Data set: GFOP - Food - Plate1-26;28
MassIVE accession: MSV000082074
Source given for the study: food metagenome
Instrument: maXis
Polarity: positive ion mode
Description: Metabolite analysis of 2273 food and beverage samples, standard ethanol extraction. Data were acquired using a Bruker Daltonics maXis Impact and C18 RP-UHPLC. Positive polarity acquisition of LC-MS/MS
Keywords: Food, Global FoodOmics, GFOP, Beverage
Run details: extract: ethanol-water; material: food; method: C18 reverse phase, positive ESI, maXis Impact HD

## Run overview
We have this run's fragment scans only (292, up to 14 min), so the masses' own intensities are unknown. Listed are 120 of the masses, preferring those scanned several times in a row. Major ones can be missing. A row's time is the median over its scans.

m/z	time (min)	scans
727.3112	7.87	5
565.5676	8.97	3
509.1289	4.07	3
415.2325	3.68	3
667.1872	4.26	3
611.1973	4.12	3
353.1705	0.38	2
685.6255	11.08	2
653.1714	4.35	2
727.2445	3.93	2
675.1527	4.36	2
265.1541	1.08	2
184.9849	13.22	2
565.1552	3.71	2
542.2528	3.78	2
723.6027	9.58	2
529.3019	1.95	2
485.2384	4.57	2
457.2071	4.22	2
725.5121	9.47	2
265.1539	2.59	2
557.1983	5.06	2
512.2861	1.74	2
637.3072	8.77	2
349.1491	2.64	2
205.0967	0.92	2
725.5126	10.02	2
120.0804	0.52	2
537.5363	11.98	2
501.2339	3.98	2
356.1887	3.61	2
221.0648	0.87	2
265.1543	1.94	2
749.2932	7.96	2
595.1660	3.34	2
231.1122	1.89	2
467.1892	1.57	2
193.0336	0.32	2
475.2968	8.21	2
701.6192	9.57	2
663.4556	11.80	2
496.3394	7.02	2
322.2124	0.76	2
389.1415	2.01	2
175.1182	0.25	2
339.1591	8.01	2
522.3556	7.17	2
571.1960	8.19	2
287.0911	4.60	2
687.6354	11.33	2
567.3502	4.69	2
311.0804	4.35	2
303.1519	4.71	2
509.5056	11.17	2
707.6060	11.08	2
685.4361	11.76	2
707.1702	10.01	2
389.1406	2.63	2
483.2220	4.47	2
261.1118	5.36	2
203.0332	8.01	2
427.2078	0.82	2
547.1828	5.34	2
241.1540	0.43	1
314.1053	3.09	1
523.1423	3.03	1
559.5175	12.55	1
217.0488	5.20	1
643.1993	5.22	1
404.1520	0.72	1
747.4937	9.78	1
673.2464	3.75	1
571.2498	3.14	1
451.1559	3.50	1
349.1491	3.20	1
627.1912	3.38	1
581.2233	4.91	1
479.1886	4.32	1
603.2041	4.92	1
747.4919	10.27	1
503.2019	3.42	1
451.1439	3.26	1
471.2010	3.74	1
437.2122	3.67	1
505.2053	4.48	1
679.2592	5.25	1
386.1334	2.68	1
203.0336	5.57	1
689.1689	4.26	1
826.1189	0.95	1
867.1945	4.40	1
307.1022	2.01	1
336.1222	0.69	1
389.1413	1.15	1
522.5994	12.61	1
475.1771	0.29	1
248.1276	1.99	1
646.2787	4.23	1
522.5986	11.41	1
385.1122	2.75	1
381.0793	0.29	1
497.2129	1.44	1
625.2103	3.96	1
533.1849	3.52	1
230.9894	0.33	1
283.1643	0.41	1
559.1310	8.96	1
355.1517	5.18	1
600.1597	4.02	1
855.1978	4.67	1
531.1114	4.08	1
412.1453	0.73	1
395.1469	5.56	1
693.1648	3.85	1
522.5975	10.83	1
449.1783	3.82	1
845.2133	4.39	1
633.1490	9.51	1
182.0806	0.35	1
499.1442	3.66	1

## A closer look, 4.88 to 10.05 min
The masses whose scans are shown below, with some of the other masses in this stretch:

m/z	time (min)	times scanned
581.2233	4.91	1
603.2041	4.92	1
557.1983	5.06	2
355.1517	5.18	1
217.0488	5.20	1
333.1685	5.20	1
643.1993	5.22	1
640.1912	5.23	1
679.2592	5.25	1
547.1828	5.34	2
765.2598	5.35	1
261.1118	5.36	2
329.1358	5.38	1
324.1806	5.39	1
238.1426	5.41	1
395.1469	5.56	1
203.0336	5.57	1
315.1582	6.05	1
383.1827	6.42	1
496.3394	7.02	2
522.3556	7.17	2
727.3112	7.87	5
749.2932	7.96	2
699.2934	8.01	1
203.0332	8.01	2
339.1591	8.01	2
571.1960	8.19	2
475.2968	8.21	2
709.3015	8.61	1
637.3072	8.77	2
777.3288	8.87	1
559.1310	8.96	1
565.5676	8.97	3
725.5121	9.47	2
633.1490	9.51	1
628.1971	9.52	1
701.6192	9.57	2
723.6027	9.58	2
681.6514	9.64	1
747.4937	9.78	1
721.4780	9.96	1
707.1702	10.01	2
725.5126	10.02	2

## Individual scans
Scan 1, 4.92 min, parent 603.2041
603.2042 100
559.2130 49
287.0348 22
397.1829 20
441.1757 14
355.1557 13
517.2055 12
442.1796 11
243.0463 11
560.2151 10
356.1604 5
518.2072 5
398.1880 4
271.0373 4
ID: Ion formula probably C28H36NaO13+. Confidence 0.80.
Peak formulas, by exact mass:
  243.0463 = C8H12NaO7+
  287.0348 = C9H12NaO9+
  441.1757 = C21H29O10+ loss of C7H7NaO3
  559.2130 = C27H36NaO11+ loss of CO2
  603.2042 = C28H36NaO13+ (precursor)

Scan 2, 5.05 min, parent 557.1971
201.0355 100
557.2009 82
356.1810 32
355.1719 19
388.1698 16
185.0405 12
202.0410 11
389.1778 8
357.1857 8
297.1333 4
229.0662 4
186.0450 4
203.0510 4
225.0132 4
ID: Ion formula probably C27H34NaO11+. Confidence 0.62.
Peak formulas, by exact mass:
  185.0405 = C6H10NaO5+
  201.0355 = C6H10NaO6+
  229.0662 = C8H14NaO6+
  297.1333 = C15H21O6+
  355.1719 = C16H28NaO7+
  557.2009 = C27H34NaO11+ (precursor)
Possible structures for C27H34O11 [M+Na]+ (probability):
  CC(=CCOc1c2ccoc2cc2oc(=O)ccc12)CCC(OC1OC(CO)C(O)C(O)C1O)C(C)(C)O, p=0.11
  none of these, p=0.89

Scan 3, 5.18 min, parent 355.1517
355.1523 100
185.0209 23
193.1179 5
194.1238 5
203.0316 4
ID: [M+Na]+ of C19H24O5; best candidate, uncertain: Marmin, CC(=CCOc1ccc2ccc(=O)oc2c1)CCC(O)C(C)(C)O. Another ion of the same compound would help confirm this. Confidence 0.58.
Peak formulas, by exact mass:
  185.0209 = C9H6NaO3+ loss of C10H18O2
  203.0316 = C9H8NaO4+ loss of C10H16O
  355.1523 = C19H24NaO5+ (precursor)

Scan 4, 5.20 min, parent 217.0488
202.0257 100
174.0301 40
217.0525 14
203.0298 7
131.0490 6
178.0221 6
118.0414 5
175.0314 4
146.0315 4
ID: [M+H]+ of C12H8O4; probably Bergapten, COc1c2ccoc2cc2oc(=O)ccc12 or a near isomer. Confidence 0.75. Class: Coumarins and derivatives.
Peak formulas, by exact mass:
  131.0490 = C9H7O+ loss of C3H2O3
  174.0301 = C10H6O3+•
  202.0257 = C11H6O4+•
Possible structures for C12H8O4 [M+H]+ (probability):
  Bergapten, COc1c2ccoc2cc2oc(=O)ccc12, p=0.46
  methoxsalen, COc1c2occc2cc2ccc(=O)oc12, p=0.06
  4-methoxyfuro[2,3-f]chromen-7-one, COc1cc2oc(=O)ccc2c2occc12, p=0.06
  none of these, p=0.42

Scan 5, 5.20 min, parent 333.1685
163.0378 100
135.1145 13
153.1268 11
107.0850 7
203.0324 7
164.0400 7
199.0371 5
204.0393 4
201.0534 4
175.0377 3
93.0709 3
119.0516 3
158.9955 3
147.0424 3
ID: Appears at about the same time as scan 3, and the two masses fit one molecule, C19H24O5, as [M+Na]+ there and [M+H]+ here. [M+H]+ of C19H24O5; best candidate, uncertain: Marmin, CC(=CCOc1ccc2ccc(=O)oc2c1)CCC(O)C(C)(C)O. Confidence 0.61.
Peak formulas, by exact mass:
  107.0850 = C8H11+
  153.1268 = C10H17O+ loss of C9H8O4
  163.0378 = C9H7O3+ loss of C10H18O2
  203.0324 = C11H7O4+ loss of C8H18O
Possible structures for C19H24O5 [M+H]+ (probability):
  Marmin, CC(=CCOc1ccc2ccc(=O)oc2c1)CCC(O)C(C)(C)O, p=0.61
  none of these, p=0.39

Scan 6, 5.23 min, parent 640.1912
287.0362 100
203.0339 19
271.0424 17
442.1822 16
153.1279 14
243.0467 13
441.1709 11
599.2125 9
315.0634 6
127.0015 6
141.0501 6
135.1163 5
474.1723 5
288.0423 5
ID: Fragments with one fitting formula: 135.1163 C10H15+, 127.0015 C5H3O4+. No confident formula. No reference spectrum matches.

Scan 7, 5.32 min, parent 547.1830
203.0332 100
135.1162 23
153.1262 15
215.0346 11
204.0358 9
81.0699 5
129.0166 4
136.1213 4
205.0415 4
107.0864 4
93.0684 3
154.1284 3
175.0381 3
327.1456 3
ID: [M+H]+ of C27H30O12; best candidate, uncertain: CC(=CCOc1c2ccoc2cc2oc(=O)ccc12)CCC(OC(=O)CC(O)(CC(=O)O)C(=O)O)C(C)(C)O. Confidence 0.65.
Peak formulas, by exact mass:
  81.0699 = C6H9+
  135.1162 = C10H15+
  153.1262 = C10H17O+
  203.0332 = C11H7O4+
Possible structures for C27H30O12 [M+H]+ (probability):
  CC(=CCOc1c2ccoc2cc2oc(=O)ccc12)CCC(OC(=O)CC(O)(CC(=O)O)C(=O)O)C(C)(C)O, p=0.65
  none of these, p=0.35

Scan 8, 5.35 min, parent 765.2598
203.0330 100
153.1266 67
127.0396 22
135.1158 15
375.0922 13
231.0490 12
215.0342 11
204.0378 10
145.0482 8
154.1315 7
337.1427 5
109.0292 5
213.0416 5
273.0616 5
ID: Ion formula probably C36H45O18+. Confidence 0.54.
Peak formulas, by exact mass:
  135.1158 = C10H15+
  145.0482 = C6H9O4+
  153.1266 = C10H17O+
  203.0330 = C11H7O4+
  215.0342 = C12H7O4+
  231.0490 = C9H11O7+
  337.1427 = C21H21O4+
  375.0922 = C15H19O11+

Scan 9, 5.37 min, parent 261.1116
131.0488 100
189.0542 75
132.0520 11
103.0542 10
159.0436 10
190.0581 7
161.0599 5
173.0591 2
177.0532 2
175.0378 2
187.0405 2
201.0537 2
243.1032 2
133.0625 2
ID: Ion C15H17O4+, likely [M+H]+ of C15H16O4; structure open. Confidence 0.74.
Peak formulas, by exact mass:
  103.0542 = C8H7+ loss of C7H10O4
  131.0488 = C9H7O+ loss of C6H10O3
  159.0436 = C10H7O2+ loss of C5H10O2
  161.0599 = C10H9O2+ loss of C5H8O2
  189.0542 = C11H9O3+ loss of C4H8O
Possible structures (probability):
  Meranzin, COc1ccc2ccc(=O)oc2c1CC(O)C(C)(C)O as [M+H-H2O]+, p=0.13
  Isomeranzin, COc1ccc2ccc(=O)oc2c1CC(=O)C(C)C as [M+H]+, p=0.09
  Meranzin, COc1ccc2ccc(=O)oc2c1CC1OC1(C)C as [M+H]+, p=0.08
  none of these, p=0.70

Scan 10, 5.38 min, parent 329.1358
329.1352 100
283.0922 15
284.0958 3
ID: [M+Na]+ of C17H22O5; best candidate, uncertain: CCOC(C)(C)C(O)Cc1c(OC)ccc2ccc(=O)oc12. Another ion of the same compound would help confirm this. Confidence 0.65.
Peak formulas, by exact mass:
  283.0922 = C15H16NaO4+ loss of C2H6O
  329.1352 = C17H22NaO5+ (precursor)

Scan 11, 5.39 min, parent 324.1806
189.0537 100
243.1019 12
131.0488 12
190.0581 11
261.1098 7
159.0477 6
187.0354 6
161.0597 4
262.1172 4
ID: Comes out with scan 10, and the two masses fit one molecule, C17H22O5, as [M+Na]+ there and [M+NH4]+ here. So this ion is probably C17H26NO5+.

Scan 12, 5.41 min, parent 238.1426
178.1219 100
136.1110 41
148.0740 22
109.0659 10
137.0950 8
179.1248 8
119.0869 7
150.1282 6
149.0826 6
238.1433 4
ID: Ion C13H20NO3+, likely [M+H]+ of C13H19NO3; structure open. Confidence 0.86.
Peak formulas, by exact mass:
  136.1110 = C9H14N+ loss of C4H6O3
  137.0950 = C9H13O+ loss of C4H7NO2
  150.1282 = C10H16N+ loss of C3H4O3
  178.1219 = C11H16NO+ loss of C2H4O2
  238.1433 = C13H20NO3+ (precursor)

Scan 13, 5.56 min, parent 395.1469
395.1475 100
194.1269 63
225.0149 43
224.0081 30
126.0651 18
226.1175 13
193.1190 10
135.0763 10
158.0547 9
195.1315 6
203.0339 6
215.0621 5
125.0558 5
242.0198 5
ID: Ion formula C21H24NaO6+; adduct and structure open. Confidence 1.00.
Peak formulas, by exact mass:
  193.1190 = C10H18NaO2+
  203.0339 = C11H7O4+ loss of C10H17NaO2
  225.0149 = C11H6NaO4+ loss of C10H18O2
  395.1475 = C21H24NaO6+ (precursor)

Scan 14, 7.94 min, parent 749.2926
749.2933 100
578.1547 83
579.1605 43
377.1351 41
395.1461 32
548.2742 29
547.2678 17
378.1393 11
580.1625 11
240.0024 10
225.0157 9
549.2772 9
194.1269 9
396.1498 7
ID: Tentatively CC(=CCOc1c2c(cc3occc13)OC1(C=C2)OC(CCC(C)=CCOc2c3ccoc3cc3oc(=O)ccc23)C(C)(C)O1)CCC(O)C(C)(C)O or a related isomer (C42H46O11, [M+Na]+). Confidence 0.51.
Peak formulas, by exact mass:
  225.0157 = C11H6NaO4+
  578.1547 = C32H27NaO9+•
  749.2933 = C42H46NaO11+ (precursor)
Possible structures for C42H46O11 [M+Na]+ (probability):
  CC(=CCOc1c2c(cc3occc13)OC1(C=C2)OC(CCC(C)=CCOc2c3ccoc3cc3oc(=O)ccc23)C(C)(C)O1)CCC(O)C(C)(C)O, p=0.37
  Paradisin A, CC(=CCOc1c2ccoc2cc2oc(=O)ccc12)CCC(OC(C)(C)C(O)CCC(C)=CCOc1c2ccoc2cc2oc(=O)ccc12)C(C)(C)O, p=0.19
  CC(=CCOc1c2c(cc3ccoc13)OC1(C=C2)OC(CCC(C)=CCOc2c3ccoc3cc3oc(=O)ccc23)C(C)(C)O1)CCC(O)C(C)(C)O, p=0.04
  none of these, p=0.40

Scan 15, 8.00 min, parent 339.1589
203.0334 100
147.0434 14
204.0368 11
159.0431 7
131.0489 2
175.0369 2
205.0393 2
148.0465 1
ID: Likely Bergamottin, CC(C)=CCCC(C)=CCOc1c2ccoc2cc2oc(=O)ccc12 (C21H22O4, [M+H]+). Confidence 0.72.
Peak formulas, by exact mass:
  147.0434 = C9H7O2+ loss of C12H16O2
  159.0431 = C10H7O2+ loss of C11H16O2
  203.0334 = C11H7O4+ from *Oc1c2ccoc2cc2oc(=O)ccc12
Possible structures for C21H22O4 [M+H]+ (probability):
  Bergamottin, CC(C)=CCCC(C)=CCOc1c2ccoc2cc2oc(=O)ccc12, p=0.72
  none of these, p=0.28

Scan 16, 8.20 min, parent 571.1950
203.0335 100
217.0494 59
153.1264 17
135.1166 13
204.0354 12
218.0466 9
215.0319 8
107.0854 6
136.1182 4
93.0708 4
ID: Fragments with one fitting formula: 135.1166 C10H15+, 107.0854 C8H11+. No confident formula. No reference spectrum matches.

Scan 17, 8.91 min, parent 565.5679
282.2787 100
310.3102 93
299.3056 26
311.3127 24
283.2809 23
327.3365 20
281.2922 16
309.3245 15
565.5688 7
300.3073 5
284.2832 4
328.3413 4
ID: Tentatively N-[2-(hexadecanoylamino)ethyl]octadecanamide, CCCCCCCCCCCCCCCCCC(=O)NCCNC(=O)CCCCCCCCCCCCCCC or a related isomer (C36H72N2O2, [M+H]+). Confidence 0.52.
Peak formulas, by exact mass:
  282.2787 = C18H36NO+
  299.3056 = C18H39N2O+
  309.3245 = C20H41N2+
  310.3102 = C20H40NO+
  327.3365 = C20H43N2O+
  565.5688 = C36H73N2O2+ (precursor)
Possible structures for C36H72N2O2 [M+H]+ (probability):
  N-[2-(hexadecanoylamino)ethyl]octadecanamide, CCCCCCCCCCCCCCCCCC(=O)NCCNC(=O)CCCCCCCCCCCCCCC, p=0.43
  none of these, p=0.57

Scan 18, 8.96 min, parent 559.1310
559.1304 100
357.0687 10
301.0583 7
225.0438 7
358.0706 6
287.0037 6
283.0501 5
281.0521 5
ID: Likely siloxane background ion. A better scan would help confirm this. Confidence 0.93.

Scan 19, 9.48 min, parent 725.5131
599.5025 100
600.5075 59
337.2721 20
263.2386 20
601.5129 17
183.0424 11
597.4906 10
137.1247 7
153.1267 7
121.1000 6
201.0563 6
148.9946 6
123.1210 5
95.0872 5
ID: Ion C41H74O8P+, likely [M+H]+ of C41H73O8P; structure open. Confidence 0.96.
Peak formulas, by exact mass:
  121.1000 = C9H13+
  153.1267 = C10H17O+
  183.0424 = C12H7O2+
  337.2721 = C21H37O3+
  599.5025 = C39H67O4+ loss of C2H7O4P
  600.5075 = C39H68O4+•

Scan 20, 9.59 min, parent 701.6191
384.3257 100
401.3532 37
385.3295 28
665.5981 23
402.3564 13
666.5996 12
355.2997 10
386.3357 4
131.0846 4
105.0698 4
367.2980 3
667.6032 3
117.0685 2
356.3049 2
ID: Ion formula probably C44H81N2O4+. Confidence 0.67. Class: Fatty Acyls.
Peak formulas, by exact mass:
  131.0846 = C10H11+
  355.2997 = C25H39O+
  384.3257 = C26H42NO+
  401.3532 = C26H45N2O+
  665.5981 = C44H77N2O2+ loss of 2 H2O
Possible structures for C44H80N2O4 [M+H]+ (probability):
  CCCCCCC(O)CCCCCCCCCCC(=O)NCc1cccc(CNC(=O)CCCCCCCCCCC(O)CCCCCC)c1, p=0.28
  CCCCCCC(O)CCCCCCCCCCC(=O)NCc1ccc(CNC(=O)CCCCCCCCCCC(O)CCCCCC)cc1, p=0.17
  CCCCCCCC(O)CCCCCCCCCC(=O)NCc1cccc(CNC(=O)CCCCCCCCCC(O)CCCCCCC)c1, p=0.03
  none of these, p=0.52

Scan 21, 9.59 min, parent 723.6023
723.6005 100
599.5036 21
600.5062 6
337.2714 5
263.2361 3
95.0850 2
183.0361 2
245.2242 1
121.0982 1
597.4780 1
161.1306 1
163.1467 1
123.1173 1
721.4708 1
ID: Ion formula probably C44H80N2NaO4+. Another ion of the same compound would help confirm this. Confidence 0.57.
Peak formulas, by exact mass:
  95.0850 = C7H11+
  123.1173 = C9H15+
  163.1467 = C12H19+
  183.0361 = C5H8N2NaO4+
  263.2361 = C18H31O+
  599.5036 = C39H67O4+ loss of C5H13N2Na
  723.6005 = C44H80N2NaO4+ (precursor)

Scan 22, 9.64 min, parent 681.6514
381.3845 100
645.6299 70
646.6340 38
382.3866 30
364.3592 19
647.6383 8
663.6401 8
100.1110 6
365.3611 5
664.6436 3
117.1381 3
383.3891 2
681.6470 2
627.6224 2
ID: Tentatively CCCCCCC(O)CCCCCCCCCCC(=O)NCCCCCCNC(=O)CCCCCCCCCCC(O)CCCCCC or a related isomer (C42H84N2O4, [M+H]+). Confidence 0.51.
Peak formulas, by exact mass:
  100.1110 = C6H14N+
  381.3845 = C24H49N2O+
  645.6299 = C42H81N2O2+ loss of 2 H2O
  663.6401 = C42H83N2O3+ loss of H2O
  681.6470 = C42H85N2O4+ (precursor)

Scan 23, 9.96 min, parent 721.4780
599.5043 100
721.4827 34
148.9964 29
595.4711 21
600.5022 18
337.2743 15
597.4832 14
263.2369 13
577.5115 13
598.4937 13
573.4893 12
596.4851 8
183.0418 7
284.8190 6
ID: Ion formula probably C39H71NaO8P+. Confidence 0.88.
Peak formulas, by exact mass:
  148.9964 = C2H7NaO4P+
  263.2369 = C18H31O+
  337.2743 = C21H37O3+
  573.4893 = C37H65O4+ loss of C2H6NaO4P
  597.4832 = C37H66NaO4+ loss of C2H5O4P
  598.4937 = C37H67NaO4+•
  721.4827 = C39H71NaO8P+ (precursor)

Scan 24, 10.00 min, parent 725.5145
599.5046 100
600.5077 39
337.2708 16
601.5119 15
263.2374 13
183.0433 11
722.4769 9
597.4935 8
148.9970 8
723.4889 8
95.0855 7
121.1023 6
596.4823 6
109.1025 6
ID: Ion C41H74O8P+, likely [M+H]+ of C41H73O8P; structure open. Confidence 0.96.
Peak formulas, by exact mass:
  95.0855 = C7H11+
  183.0433 = C12H7O2+
  263.2374 = C18H31O+
  337.2708 = C21H37O3+
  599.5046 = C39H67O4+ loss of C2H7O4P

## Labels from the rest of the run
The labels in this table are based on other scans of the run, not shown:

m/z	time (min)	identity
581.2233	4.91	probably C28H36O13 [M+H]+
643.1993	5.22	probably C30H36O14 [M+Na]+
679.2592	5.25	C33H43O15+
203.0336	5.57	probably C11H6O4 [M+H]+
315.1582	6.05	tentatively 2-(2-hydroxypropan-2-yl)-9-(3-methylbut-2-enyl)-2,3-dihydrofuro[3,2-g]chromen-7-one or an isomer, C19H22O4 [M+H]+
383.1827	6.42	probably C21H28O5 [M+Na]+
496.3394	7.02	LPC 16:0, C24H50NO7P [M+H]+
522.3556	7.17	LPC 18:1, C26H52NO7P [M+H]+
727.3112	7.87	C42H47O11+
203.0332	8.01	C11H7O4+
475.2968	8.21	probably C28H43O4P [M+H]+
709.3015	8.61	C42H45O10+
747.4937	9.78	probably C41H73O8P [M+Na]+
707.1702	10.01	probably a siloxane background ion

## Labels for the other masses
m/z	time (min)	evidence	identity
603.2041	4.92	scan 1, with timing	probably [M+Na]+ of the molecule that gives 581.2233 (C28H36O13)
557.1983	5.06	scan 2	tentatively C27H34NaO11+
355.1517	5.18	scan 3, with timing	probably [M+Na]+ of the molecule that gives 333.1685 (tentatively Marmin)
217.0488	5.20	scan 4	likely Bergapten or an isomer, C12H8O4 [M+H]+
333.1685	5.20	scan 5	tentatively Marmin, C19H24O5 [M+H]+
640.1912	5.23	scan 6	not assigned
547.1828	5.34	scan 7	tentatively CC(=CCOc1c2ccoc2cc2oc(=O)ccc12)CCC(OC(=O)CC(O)(CC(=O)O)C(=O)O)C(C)(C)O, C27H30O12 [M+H]+
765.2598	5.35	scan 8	tentatively C36H45O18+
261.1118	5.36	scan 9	probably C15H16O4 [M+H]+
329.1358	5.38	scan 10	tentatively CCOC(C)(C)C(O)Cc1c(OC)ccc2ccc(=O)oc12, C17H22O5 [M+Na]+
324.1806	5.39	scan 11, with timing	probably [M+NH4]+ of the molecule that gives 329.1358 (tentatively CCOC(C)(C)C(O)Cc1c(OC)ccc2ccc(=O)oc12)
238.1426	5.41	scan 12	probably C13H19NO3 [M+H]+
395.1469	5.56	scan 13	C21H24NaO6+
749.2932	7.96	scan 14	tentatively CC(=CCOc1c2c(cc3occc13)OC1(C=C2)OC(CCC(C)=CCOc2c3ccoc3cc3oc(=O)ccc23)C(C)(C)O1)CCC(O)C(C)(C)O or an isomer, C42H46O11 [M+Na]+
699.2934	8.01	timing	probably [2M+Na]+ of the molecule that gives 339.1591 (likely Bergamottin)
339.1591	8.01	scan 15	likely Bergamottin, C21H22O4 [M+H]+
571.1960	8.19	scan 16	not assigned
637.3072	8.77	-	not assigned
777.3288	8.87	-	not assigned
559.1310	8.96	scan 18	probably a siloxane background ion
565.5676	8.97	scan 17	tentatively N-[2-(hexadecanoylamino)ethyl]octadecanamide or an isomer, C36H72N2O2 [M+H]+, usually a lab contaminant
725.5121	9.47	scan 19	probably C41H73O8P [M+H]+
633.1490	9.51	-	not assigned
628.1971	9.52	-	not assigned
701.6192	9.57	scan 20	tentatively C44H81N2O4+
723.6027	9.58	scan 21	tentatively C44H80N2NaO4+
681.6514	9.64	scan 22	tentatively CCCCCCC(O)CCCCCCCCCCC(=O)NCCCCCCNC(=O)CCCCCCCCCCC(O)CCCCCC or an isomer, C42H84N2O4 [M+H]+, usually a lab contaminant
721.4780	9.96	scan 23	tentatively C39H71NaO8P+
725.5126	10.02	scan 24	probably C41H73O8P [M+H]+

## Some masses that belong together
- At 4.91 min, 2 masses probably come from one molecule, C28H36O13: 581.2233 [M+H]+ and 603.2041 [M+Na]+.
- At 5.20 min, 2 masses probably come from one molecule, tentatively Marmin (C19H24O5): 333.1685 [M+H]+ and 355.1517 [M+Na]+.
- At 5.38 min, 2 masses probably come from one molecule, tentatively CCOC(C)(C)C(O)Cc1c(OC)ccc2ccc(=O)oc12 (C17H22O5): 329.1358 [M+Na]+ and 324.1806 [M+NH4]+.
- At 8.01 min, 2 masses probably come from one molecule, likely Bergamottin (C21H22O4): 339.1591 [M+H]+ and 699.2934 [2M+Na]+.